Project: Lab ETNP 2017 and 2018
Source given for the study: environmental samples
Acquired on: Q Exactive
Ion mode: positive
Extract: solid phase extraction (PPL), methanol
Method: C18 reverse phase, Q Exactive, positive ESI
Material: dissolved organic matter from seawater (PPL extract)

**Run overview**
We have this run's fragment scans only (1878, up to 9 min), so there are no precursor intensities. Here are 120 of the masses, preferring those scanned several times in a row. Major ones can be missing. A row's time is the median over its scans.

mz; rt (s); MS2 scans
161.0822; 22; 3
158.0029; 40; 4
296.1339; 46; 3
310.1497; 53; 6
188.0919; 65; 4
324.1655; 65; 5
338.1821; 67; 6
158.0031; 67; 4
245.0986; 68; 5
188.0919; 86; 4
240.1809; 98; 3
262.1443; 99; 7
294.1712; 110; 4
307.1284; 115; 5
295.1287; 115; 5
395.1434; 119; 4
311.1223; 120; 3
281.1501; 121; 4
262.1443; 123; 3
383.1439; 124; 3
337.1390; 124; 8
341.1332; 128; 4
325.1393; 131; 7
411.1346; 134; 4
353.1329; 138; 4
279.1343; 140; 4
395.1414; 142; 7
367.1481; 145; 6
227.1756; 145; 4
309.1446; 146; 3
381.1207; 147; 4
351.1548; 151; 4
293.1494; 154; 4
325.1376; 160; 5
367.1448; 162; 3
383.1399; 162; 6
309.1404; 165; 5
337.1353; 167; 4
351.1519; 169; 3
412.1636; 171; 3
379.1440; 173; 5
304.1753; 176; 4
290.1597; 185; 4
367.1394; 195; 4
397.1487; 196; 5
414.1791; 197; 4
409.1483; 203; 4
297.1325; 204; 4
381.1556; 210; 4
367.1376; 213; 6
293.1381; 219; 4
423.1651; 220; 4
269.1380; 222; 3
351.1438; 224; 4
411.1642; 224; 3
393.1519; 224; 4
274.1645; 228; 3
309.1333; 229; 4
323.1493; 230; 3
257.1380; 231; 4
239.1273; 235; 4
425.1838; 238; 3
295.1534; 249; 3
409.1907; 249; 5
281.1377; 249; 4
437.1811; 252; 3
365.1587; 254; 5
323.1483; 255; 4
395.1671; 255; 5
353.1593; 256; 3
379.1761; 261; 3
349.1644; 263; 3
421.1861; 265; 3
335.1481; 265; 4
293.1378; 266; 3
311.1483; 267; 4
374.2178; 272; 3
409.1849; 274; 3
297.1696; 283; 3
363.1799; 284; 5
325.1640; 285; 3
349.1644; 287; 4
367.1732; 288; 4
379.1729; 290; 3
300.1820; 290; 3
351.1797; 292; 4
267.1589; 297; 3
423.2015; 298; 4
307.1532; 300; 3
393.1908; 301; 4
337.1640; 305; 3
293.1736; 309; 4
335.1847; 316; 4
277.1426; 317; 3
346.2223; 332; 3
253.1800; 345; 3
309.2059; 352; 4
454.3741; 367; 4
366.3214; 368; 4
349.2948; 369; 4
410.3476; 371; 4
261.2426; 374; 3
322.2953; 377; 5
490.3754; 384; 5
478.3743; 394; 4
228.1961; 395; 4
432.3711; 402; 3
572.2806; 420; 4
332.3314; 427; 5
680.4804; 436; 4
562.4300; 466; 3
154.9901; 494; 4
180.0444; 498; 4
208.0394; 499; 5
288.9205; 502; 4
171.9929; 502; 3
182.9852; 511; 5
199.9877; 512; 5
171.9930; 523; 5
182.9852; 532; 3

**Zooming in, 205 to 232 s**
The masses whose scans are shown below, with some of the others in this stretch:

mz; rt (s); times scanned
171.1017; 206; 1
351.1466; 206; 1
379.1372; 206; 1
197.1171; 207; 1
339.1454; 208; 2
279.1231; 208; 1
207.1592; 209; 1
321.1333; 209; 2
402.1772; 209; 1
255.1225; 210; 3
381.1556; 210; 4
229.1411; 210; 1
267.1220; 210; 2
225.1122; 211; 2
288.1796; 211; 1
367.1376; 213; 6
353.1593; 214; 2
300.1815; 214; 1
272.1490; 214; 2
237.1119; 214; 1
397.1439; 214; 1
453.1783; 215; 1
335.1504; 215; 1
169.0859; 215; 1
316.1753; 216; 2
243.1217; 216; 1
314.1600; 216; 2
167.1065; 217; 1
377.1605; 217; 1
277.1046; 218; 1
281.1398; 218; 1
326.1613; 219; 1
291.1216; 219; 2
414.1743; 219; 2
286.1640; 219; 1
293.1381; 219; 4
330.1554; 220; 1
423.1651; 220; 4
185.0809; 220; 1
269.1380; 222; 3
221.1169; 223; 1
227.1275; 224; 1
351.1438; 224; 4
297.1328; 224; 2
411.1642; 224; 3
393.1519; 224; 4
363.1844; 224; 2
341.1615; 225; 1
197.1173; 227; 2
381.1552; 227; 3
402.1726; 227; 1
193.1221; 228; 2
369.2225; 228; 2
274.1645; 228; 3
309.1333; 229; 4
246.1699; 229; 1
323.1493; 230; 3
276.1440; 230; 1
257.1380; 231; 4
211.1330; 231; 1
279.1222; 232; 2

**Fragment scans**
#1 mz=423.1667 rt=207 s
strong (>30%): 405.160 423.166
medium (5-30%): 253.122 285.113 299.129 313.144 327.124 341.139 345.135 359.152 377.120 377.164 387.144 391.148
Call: Likely formula C21H26O9 ([M+H]+, ion C21H27O9+).
Assigned peaks:
253.122 C17H17O2+
285.113 C17H17O4+
299.129 C18H19O4+
313.144 C19H21O4+
327.124 C19H19O5+
341.139 C20H21O5+
387.144 C21H23O7+ (loss of 2 H2O)
423.166 C21H27O9+ precursor

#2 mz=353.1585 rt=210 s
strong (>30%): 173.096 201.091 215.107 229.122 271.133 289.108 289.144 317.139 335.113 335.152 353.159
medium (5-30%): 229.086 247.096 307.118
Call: Likely formula C18H24O7 ([M+H]+, ion C18H25O7+). This scan alone may not settle the call.
Assigned peaks:
173.096 C12H13O+
201.091 C13H13O2+
215.107 C14H15O2+
229.122 C15H17O2+
247.096 C14H15O4+
271.133 C17H19O3+
289.108 C16H17O5+
289.144 C17H21O4+ (loss of CH2O2 + H2O)
307.118 C16H19O6+ (loss of C2H6O)
317.139 C18H21O5+ (loss of 2 H2O)
353.159 C18H25O7+ precursor

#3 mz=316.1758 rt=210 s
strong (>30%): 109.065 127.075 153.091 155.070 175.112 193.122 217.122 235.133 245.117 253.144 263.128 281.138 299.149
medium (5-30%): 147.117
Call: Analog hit: Ambrosic acid | C=C(C(=O)O)C1CC2(C)C(=O)CCC23OC1CC3C | [M+NH4]+ | delta +34.0055 | +H2O2. 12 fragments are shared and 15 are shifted. That gives C15H22O6 ([M+NH4]+). The scaffold is a hypothesis.
Assigned peaks:
109.065 C7H9O+
127.075 C7H11O2+
147.117 C11H15+
153.091 C9H13O2+
175.112 C12H15O+
193.122 C12H17O2+
217.122 C14H17O2+
235.133 C14H19O3+
245.117 C15H17O3+
253.144 C14H21O4+ (loss of CH5NO2)
263.128 C15H19O4+ (loss of 2 H2O + NH3)
281.138 C15H21O5+ (loss of H2O + NH3)
299.149 C15H23O6+ (loss of NH3)

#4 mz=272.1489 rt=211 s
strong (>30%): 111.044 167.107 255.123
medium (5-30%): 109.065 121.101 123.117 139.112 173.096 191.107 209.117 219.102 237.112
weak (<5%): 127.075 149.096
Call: Likely formula C13H18O5 ([M+NH4]+, ion C13H22NO5+).
Assigned peaks:
109.065 C7H9O+
111.044 C6H7O2+
123.117 C9H15+
127.075 C7H11O2+
139.112 C9H15O+
149.096 C10H13O+
167.107 C10H15O2+
173.096 C12H13O+
191.107 C12H15O2+
209.117 C12H17O3+ (loss of CH5NO2)
219.102 C13H15O3+ (loss of 2 H2O + NH3)
237.112 C13H17O4+ (loss of H2O + NH3)
255.123 C13H19O5+ (loss of NH3)

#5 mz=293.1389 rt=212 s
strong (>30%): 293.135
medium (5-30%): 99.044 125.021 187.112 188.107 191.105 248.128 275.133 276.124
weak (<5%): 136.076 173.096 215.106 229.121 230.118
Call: By mass alone: 136.076 C8H10NO+, 99.044 C5H7O2+.

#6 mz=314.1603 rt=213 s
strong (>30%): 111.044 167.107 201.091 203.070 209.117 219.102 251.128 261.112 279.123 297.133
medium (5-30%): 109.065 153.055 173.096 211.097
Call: Ion formula C15H24NO6+; adduct and structure open.
Assigned peaks:
109.065 C7H9O+
111.044 C6H7O2+
153.055 C8H9O3+
167.107 C10H15O2+
173.096 C12H13O+
201.091 C13H13O2+
203.070 C12H11O3+
209.117 C12H17O3+
211.097 C11H15O4+
219.102 C13H15O3+
251.128 C14H19O4+ (loss of CH5NO2)
261.112 C15H17O4+ (loss of 2 H2O + NH3)
279.123 C15H19O5+ (loss of H2O + NH3)
297.133 C15H21O6+ (loss of NH3)

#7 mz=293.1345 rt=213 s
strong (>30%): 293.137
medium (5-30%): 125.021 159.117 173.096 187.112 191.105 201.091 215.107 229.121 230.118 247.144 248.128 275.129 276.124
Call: Best ion formula, uncertain: C14H22NaO5+. This ion alone may not settle the call.
Assigned peaks:
125.021 C4H6NaO3+
159.117 C12H15+
173.096 C12H13O+
187.112 C13H15O+
191.105 C10H16NaO2+
201.091 C13H13O2+
215.107 C14H15O2+
293.137 C14H22NaO5+ precursor

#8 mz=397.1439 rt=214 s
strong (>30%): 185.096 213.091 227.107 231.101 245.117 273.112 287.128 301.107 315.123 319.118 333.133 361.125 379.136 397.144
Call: Reads as calcium adduct ion (CaC17H29N2O4S+).

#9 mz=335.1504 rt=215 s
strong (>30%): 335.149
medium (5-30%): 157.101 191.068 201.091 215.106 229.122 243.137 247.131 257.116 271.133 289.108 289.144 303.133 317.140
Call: Best ion formula, uncertain: C18H23O6+. This scan alone may not settle the call.
Assigned peaks:
157.101 C12H13+
201.091 C13H13O2+
215.106 C14H15O2+
229.122 C15H17O2+
243.137 C16H19O2+ (loss of C2H4O4)
257.116 C16H17O3+ (loss of C2H6O3)
271.133 C17H19O3+ (loss of CH2O2 + H2O)
289.108 C16H17O5+ (loss of C2H6O)
289.144 C17H21O4+ (loss of CH2O2)
335.149 C18H23O6+ precursor

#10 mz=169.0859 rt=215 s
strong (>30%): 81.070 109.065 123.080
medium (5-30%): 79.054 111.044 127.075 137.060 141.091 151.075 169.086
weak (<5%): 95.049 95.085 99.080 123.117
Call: Ion formula C9H13O3+; adduct and structure open.
Assigned peaks:
79.054 C6H7+ (loss of C3H6O3)
81.070 C6H9+ (loss of C3H4O3)
95.085 C7H11+ (loss of C2H2O3)
99.080 C6H11O+ (loss of C3H2O2)
109.065 C7H9O+ (loss of C2H4O2)
111.044 C6H7O2+ (loss of C3H6O)
127.075 C7H11O2+ (loss of C2H2O)
137.060 C8H9O2+ (loss of CH4O)
141.091 C8H13O2+ (loss of CO)
151.075 C9H11O2+ (loss of H2O)
169.086 C9H13O3+ precursor

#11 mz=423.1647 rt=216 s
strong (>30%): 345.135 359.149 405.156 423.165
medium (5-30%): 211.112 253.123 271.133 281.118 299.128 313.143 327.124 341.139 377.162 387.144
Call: Likely formula C21H26O9 ([M+H]+, ion C21H27O9+).
Assigned peaks:
211.112 C15H15O+
253.123 C17H17O2+
271.133 C17H19O3+
281.118 C18H17O3+
299.128 C18H19O4+
313.143 C19H21O4+
327.124 C19H19O5+
341.139 C20H21O5+
345.135 C19H21O6+ (loss of C2H6O3)
359.149 C20H23O6+ (loss of CH2O2 + H2O)
387.144 C21H23O7+ (loss of 2 H2O)
405.156 C21H25O8+ (loss of H2O)
423.165 C21H27O9+ precursor

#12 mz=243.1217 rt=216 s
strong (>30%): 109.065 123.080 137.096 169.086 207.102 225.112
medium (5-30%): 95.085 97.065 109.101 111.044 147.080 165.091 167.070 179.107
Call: Ion formula C12H19O5+; adduct and structure open. This ion alone may not settle the call.
Assigned peaks:
95.085 C7H11+
97.065 C6H9O+
109.065 C7H9O+
109.101 C8H13+
111.044 C6H7O2+
137.096 C9H13O+
147.080 C10H11O+
165.091 C10H13O2+ (loss of C2H6O3)
167.070 C9H11O3+ (loss of C3H8O2)
169.086 C9H13O3+ (loss of C3H6O2)
179.107 C11H15O2+ (loss of CH2O2 + H2O)
207.102 C12H15O3+ (loss of 2 H2O)
225.112 C12H17O4+ (loss of H2O)

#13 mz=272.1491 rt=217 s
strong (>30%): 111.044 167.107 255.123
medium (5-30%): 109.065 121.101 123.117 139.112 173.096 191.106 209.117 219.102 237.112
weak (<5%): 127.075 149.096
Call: Likely formula C13H18O5 ([M+NH4]+, ion C13H22NO5+).
Assigned peaks:
109.065 C7H9O+
111.044 C6H7O2+
123.117 C9H15+
127.075 C7H11O2+
139.112 C9H15O+
149.096 C10H13O+
167.107 C10H15O2+
173.096 C12H13O+
191.106 C12H15O2+
209.117 C12H17O3+ (loss of CH5NO2)
219.102 C13H15O3+ (loss of 2 H2O + NH3)
237.112 C13H17O4+ (loss of H2O + NH3)
255.123 C13H19O5+ (loss of NH3)

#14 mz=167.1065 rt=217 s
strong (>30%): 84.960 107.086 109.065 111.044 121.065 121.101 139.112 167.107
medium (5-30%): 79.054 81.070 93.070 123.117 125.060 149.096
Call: Ion formula C10H15O2+; adduct and structure open.
Assigned peaks:
79.054 C6H7+ (loss of C4H8O2)
81.070 C6H9+ (loss of C4H6O2)
93.070 C7H9+ (loss of C3H6O2)
107.086 C8H11+ (loss of C2H4O2)
109.065 C7H9O+ (loss of C3H6O)
111.044 C6H7O2+ (loss of C4H8)
121.065 C8H9O+ (loss of C2H6O)
123.117 C9H15+ (loss of CO2)
125.060 C7H9O2+ (loss of C3H6)
139.112 C9H15O+ (loss of CO)
149.096 C10H13O+ (loss of H2O)
167.107 C10H15O2+ precursor

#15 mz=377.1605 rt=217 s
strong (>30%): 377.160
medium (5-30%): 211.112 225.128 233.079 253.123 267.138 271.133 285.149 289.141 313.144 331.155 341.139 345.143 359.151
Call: Likely formula C20H24O7 ([M+H]+, ion C20H25O7+).
Ranked candidates for C20H24O7 [M+H]+:
6% Ailanthone, C=C1C(O)C2(O)OCC34C(CC5C(C)=CC(=O)C(O)C5(C)C23)OC(=O)CC14
5% CC1C(=O)OC2CC34C5CC(C(C)(C)C)C36CC(=O)OC6OC4(C(=O)O5)C21
5% Shinjudilactone, CC1=CC(=O)C(O)C2(C)C1CC1OC(=O)CC3C(C)C4(O)C(=O)OCC13C42
84% not listed
Assigned peaks:
211.112 C15H15O+
225.128 C16H17O+
253.123 C17H17O2+
267.138 C18H19O2+
271.133 C17H19O3+
285.149 C18H21O3+ (loss of C2H4O4)
313.144 C19H21O4+ (loss of CH2O2 + H2O)
331.155 C19H23O5+ (loss of CH2O2)
341.139 C20H21O5+ (loss of 2 H2O)
377.160 C20H25O7+ precursor

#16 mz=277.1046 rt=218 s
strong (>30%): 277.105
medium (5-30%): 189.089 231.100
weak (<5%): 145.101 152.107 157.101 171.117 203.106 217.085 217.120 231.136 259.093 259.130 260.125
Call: Appears at about the same time as scan 4, and the two masses fit one molecule, C13H18O5, as [M+NH4]+ there and [M+Na]+ here. So this ion is probably C13H18NaO5+.
Assigned peaks:
145.101 C11H13+
157.101 C12H13+
189.089 C10H14NaO2+ (loss of C3H4O3)
203.106 C13H15O2+
231.100 C12H16NaO3+ (loss of CH2O2)
259.093 C13H16NaO4+ (loss of H2O)
277.105 C13H18NaO5+ precursor

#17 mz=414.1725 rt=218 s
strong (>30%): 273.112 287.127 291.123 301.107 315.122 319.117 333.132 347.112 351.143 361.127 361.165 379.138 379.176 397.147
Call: Likely metal adduct ion. This scan alone may not settle the call.

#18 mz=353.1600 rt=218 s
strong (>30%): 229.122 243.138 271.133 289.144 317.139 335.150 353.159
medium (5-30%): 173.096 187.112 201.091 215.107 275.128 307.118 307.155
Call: Likely formula C18H24O7 ([M+H]+, ion C18H25O7+).
Assigned peaks:
173.096 C12H13O+
187.112 C13H15O+
201.091 C13H13O2+
215.107 C14H15O2+
229.122 C15H17O2+
243.138 C16H19O2+
271.133 C17H19O3+
275.128 C16H19O4+ (loss of C2H6O3)
289.144 C17H21O4+ (loss of CH2O2 + H2O)
307.118 C16H19O6+ (loss of C2H6O)
307.155 C17H23O5+ (loss of CH2O2)
317.139 C18H21O5+ (loss of 2 H2O)
335.150 C18H23O6+ (loss of H2O)
353.159 C18H25O7+ precursor

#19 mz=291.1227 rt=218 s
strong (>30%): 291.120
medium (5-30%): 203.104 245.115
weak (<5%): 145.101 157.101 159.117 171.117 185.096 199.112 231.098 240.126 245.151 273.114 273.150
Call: By mass alone: 171.117 C13H15+, 159.117 C12H15+, 157.101 C12H13+, 145.101 C11H13+.

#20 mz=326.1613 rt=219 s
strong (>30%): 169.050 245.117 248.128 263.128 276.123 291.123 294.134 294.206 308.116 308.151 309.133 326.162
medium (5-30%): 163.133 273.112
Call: Neutral losses: H2O to 308.151. Candidate ion formulas, none certain: C16H24NO6+ 0.66. Assuming C16H24NO6+: assigned ions: 309.133 C16H21O6+, 308.151 C16H22NO5+, 294.134 C15H20NO5+, 291.123 C16H19O5+, 276.123 C15H18NO4+, 273.112 C16H17O4+, 263.128 C15H19O4+, 248.128 C14H18NO3+, 245.117 C15H17O3+, 169.050 C8H9O4+, 163.133 C8H19O3+.

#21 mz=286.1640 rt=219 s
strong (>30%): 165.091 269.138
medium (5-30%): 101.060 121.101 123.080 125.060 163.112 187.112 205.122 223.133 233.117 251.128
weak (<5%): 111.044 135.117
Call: Likely formula C14H20O5 ([M+NH4]+, ion C14H24NO5+).
Assigned peaks:
101.060 C5H9O2+
111.044 C6H7O2+
125.060 C7H9O2+
135.117 C10H15+
163.112 C11H15O+
165.091 C10H13O2+
187.112 C13H15O+
205.122 C13H17O2+
223.133 C13H19O3+ (loss of CH5NO2)
233.117 C14H17O3+ (loss of 2 H2O + NH3)
251.128 C14H19O4+ (loss of H2O + NH3)
269.138 C14H21O5+ (loss of NH3)

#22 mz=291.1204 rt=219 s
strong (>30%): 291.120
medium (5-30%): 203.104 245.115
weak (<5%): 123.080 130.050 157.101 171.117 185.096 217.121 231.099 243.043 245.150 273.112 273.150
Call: Ion formula C14H20NaO5+; adduct and structure open.
Assigned peaks:
157.101 C12H13+
171.117 C13H15+
185.096 C13H13O+
203.104 C11H16NaO2+ (loss of C3H4O3)
231.099 C12H16NaO3+ (loss of C2H4O2)
245.115 C13H18NaO3+ (loss of CH2O2)
291.120 C14H20NaO5+ precursor

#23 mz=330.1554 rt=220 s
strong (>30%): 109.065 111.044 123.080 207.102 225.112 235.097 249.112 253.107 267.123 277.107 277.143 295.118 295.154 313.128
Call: Ion formula C15H24NO7+; adduct and structure open.
Assigned peaks:
109.065 C7H9O+
111.044 C6H7O2+
207.102 C12H15O3+
225.112 C12H17O4+
235.097 C13H15O4+
249.112 C14H17O4+
253.107 C13H17O5+ (loss of C2H7NO2)
267.123 C14H19O5+ (loss of CH5NO2)
277.107 C15H17O5+ (loss of 2 H2O + NH3)
295.118 C15H19O6+ (loss of H2O + NH3)
313.128 C15H21O7+ (loss of NH3)

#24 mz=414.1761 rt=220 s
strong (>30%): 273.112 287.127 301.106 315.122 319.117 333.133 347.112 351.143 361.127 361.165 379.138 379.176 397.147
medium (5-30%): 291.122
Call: Likely formula C19H24O9 ([M+NH4]+, ion C19H28NO9+).
Assigned peaks:
273.112 C16H17O4+
287.127 C17H19O4+
291.122 C16H19O5+
301.106 C17H17O5+
315.122 C18H19O5+
319.117 C17H19O6+
333.133 C18H21O6+
347.112 C18H19O7+
351.143 C18H23O7+ (loss of CH5NO2)
361.127 C19H21O7+ (loss of 2 H2O + NH3)
379.138 C19H23O8+ (loss of H2O + NH3)

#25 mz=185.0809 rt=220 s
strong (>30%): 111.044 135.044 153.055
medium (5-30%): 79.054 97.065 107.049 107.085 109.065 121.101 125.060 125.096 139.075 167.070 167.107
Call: Ion formula C9H13O4+; adduct and structure open.
Assigned peaks:
79.054 C6H7+
97.065 C6H9O+ (loss of C3H4O3)
107.049 C7H7O+ (loss of C2H6O3)
107.085 C8H11+ (loss of CH2O4)
109.065 C7H9O+ (loss of C2H4O3)
111.044 C6H7O2+ (loss of C3H6O2)
125.060 C7H9O2+ (loss of C2H4O2)
135.044 C8H7O2+
139.075 C8H11O2+ (loss of CH2O2)
153.055 C8H9O3+ (loss of CH4O)
167.070 C9H11O3+ (loss of H2O)

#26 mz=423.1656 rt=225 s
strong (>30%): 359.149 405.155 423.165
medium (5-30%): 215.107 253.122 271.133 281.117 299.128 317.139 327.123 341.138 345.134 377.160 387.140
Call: Likely formula C21H26O9 ([M+H]+, ion C21H27O9+).
Assigned peaks:
215.107 C14H15O2+
253.122 C17H17O2+
271.133 C17H19O3+
281.117 C18H17O3+
299.128 C18H19O4+
317.139 C18H21O5+
327.123 C19H19O5+
341.138 C20H21O5+
345.134 C19H21O6+ (loss of C2H6O3)
359.149 C20H23O6+ (loss of CH2O2 + H2O)
377.160 C20H25O7+ (loss of CH2O2)
405.155 C21H25O8+ (loss of H2O)
423.165 C21H27O9+ precursor

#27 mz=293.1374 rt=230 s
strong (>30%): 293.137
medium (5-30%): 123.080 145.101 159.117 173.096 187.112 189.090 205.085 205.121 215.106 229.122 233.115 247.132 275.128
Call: Ion formula C16H21O5+; adduct and structure open.
Assigned peaks:
145.101 C11H13+
159.117 C12H15+
173.096 C12H13O+
187.112 C13H15O+
189.090 C12H13O2+
205.121 C13H17O2+ (loss of C3H4O3)
215.106 C14H15O2+ (loss of C2H6O3)
229.122 C15H17O2+ (loss of CH2O2 + H2O)
247.132 C15H19O3+ (loss of CH2O2)
275.128 C16H19O4+ (loss of H2O)
293.137 C16H21O5+ precursor

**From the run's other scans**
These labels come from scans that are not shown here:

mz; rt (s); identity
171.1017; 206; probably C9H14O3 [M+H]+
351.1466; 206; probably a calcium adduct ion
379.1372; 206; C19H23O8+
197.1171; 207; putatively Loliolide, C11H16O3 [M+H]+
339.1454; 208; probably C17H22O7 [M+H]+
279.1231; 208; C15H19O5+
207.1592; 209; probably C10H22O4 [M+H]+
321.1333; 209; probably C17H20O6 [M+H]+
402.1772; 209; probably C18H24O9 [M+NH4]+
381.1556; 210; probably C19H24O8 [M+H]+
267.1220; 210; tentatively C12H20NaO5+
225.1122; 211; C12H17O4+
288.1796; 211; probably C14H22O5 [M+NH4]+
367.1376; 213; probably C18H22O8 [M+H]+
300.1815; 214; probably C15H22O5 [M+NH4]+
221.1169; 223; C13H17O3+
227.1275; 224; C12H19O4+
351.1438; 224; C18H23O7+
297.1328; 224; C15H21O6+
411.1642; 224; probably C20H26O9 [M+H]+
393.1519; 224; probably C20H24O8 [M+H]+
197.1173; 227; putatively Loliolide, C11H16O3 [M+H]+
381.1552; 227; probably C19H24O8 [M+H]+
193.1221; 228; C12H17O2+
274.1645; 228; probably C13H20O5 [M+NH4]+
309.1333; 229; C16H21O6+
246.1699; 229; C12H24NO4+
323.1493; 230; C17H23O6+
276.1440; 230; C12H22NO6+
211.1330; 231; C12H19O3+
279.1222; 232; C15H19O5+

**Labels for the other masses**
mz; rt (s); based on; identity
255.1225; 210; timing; probably [M+H]+ of the molecule that gives 272.1490 (C13H18O5)
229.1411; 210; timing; probably [M+Na]+ of the molecule that gives 207.1592 (C10H22O4)
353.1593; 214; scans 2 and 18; probably C18H24O7 [M+H]+
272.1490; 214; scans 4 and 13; probably C13H18O5 [M+NH4]+
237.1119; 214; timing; probably [M+H-H2O]+ of the molecule that gives 272.1490 (C13H18O5)
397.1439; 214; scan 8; probably a calcium adduct ion
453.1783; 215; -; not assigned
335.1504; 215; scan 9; tentatively C18H23O6+
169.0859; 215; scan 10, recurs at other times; C9H13O3+ (perhaps background, or a peak's tail)
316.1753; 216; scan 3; probably C15H22O6 [M+NH4]+
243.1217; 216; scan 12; probably C12H19O5+
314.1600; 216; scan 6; C15H24NO6+
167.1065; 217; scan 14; C10H15O2+
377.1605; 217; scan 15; probably C20H24O7 [M+H]+
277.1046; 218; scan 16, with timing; probably [M+Na]+ of the molecule that gives 272.1490 (C13H18O5)
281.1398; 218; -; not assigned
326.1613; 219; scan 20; not assigned
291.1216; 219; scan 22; C14H20NaO5+
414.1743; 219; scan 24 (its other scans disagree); probably C19H24O9 [M+NH4]+
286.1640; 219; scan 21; probably C14H20O5 [M+NH4]+
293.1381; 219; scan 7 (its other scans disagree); tentatively C14H22NaO5+
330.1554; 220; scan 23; C15H24NO7+
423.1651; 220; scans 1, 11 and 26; probably C21H26O9 [M+H]+
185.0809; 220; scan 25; C9H13O4+
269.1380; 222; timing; probably [M+H]+ of the molecule that gives 286.1640 (C14H20O5)
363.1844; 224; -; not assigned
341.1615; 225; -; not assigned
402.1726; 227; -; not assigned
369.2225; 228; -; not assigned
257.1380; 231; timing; probably [M+H]+ of the molecule that gives 274.1645 (C13H20O5)

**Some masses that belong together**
- At 209 s, 2 masses probably come from one molecule, C10H22O4: 207.1592 [M+H]+ and 229.1411 [M+Na]+.
- At 214 s, 4 masses probably come from one molecule, C13H18O5: 272.1490 [M+NH4]+, 255.1225 [M+H]+, 277.1046 [M+Na]+ and 237.1119 [M+H-H2O]+.
- At 219 s, 2 masses probably come from one molecule, C14H20O5: 286.1640 [M+NH4]+ and 269.1380 [M+H]+.
- At 228 s, 2 masses probably come from one molecule, C13H20O5: 274.1645 [M+NH4]+ and 257.1380 [M+H]+.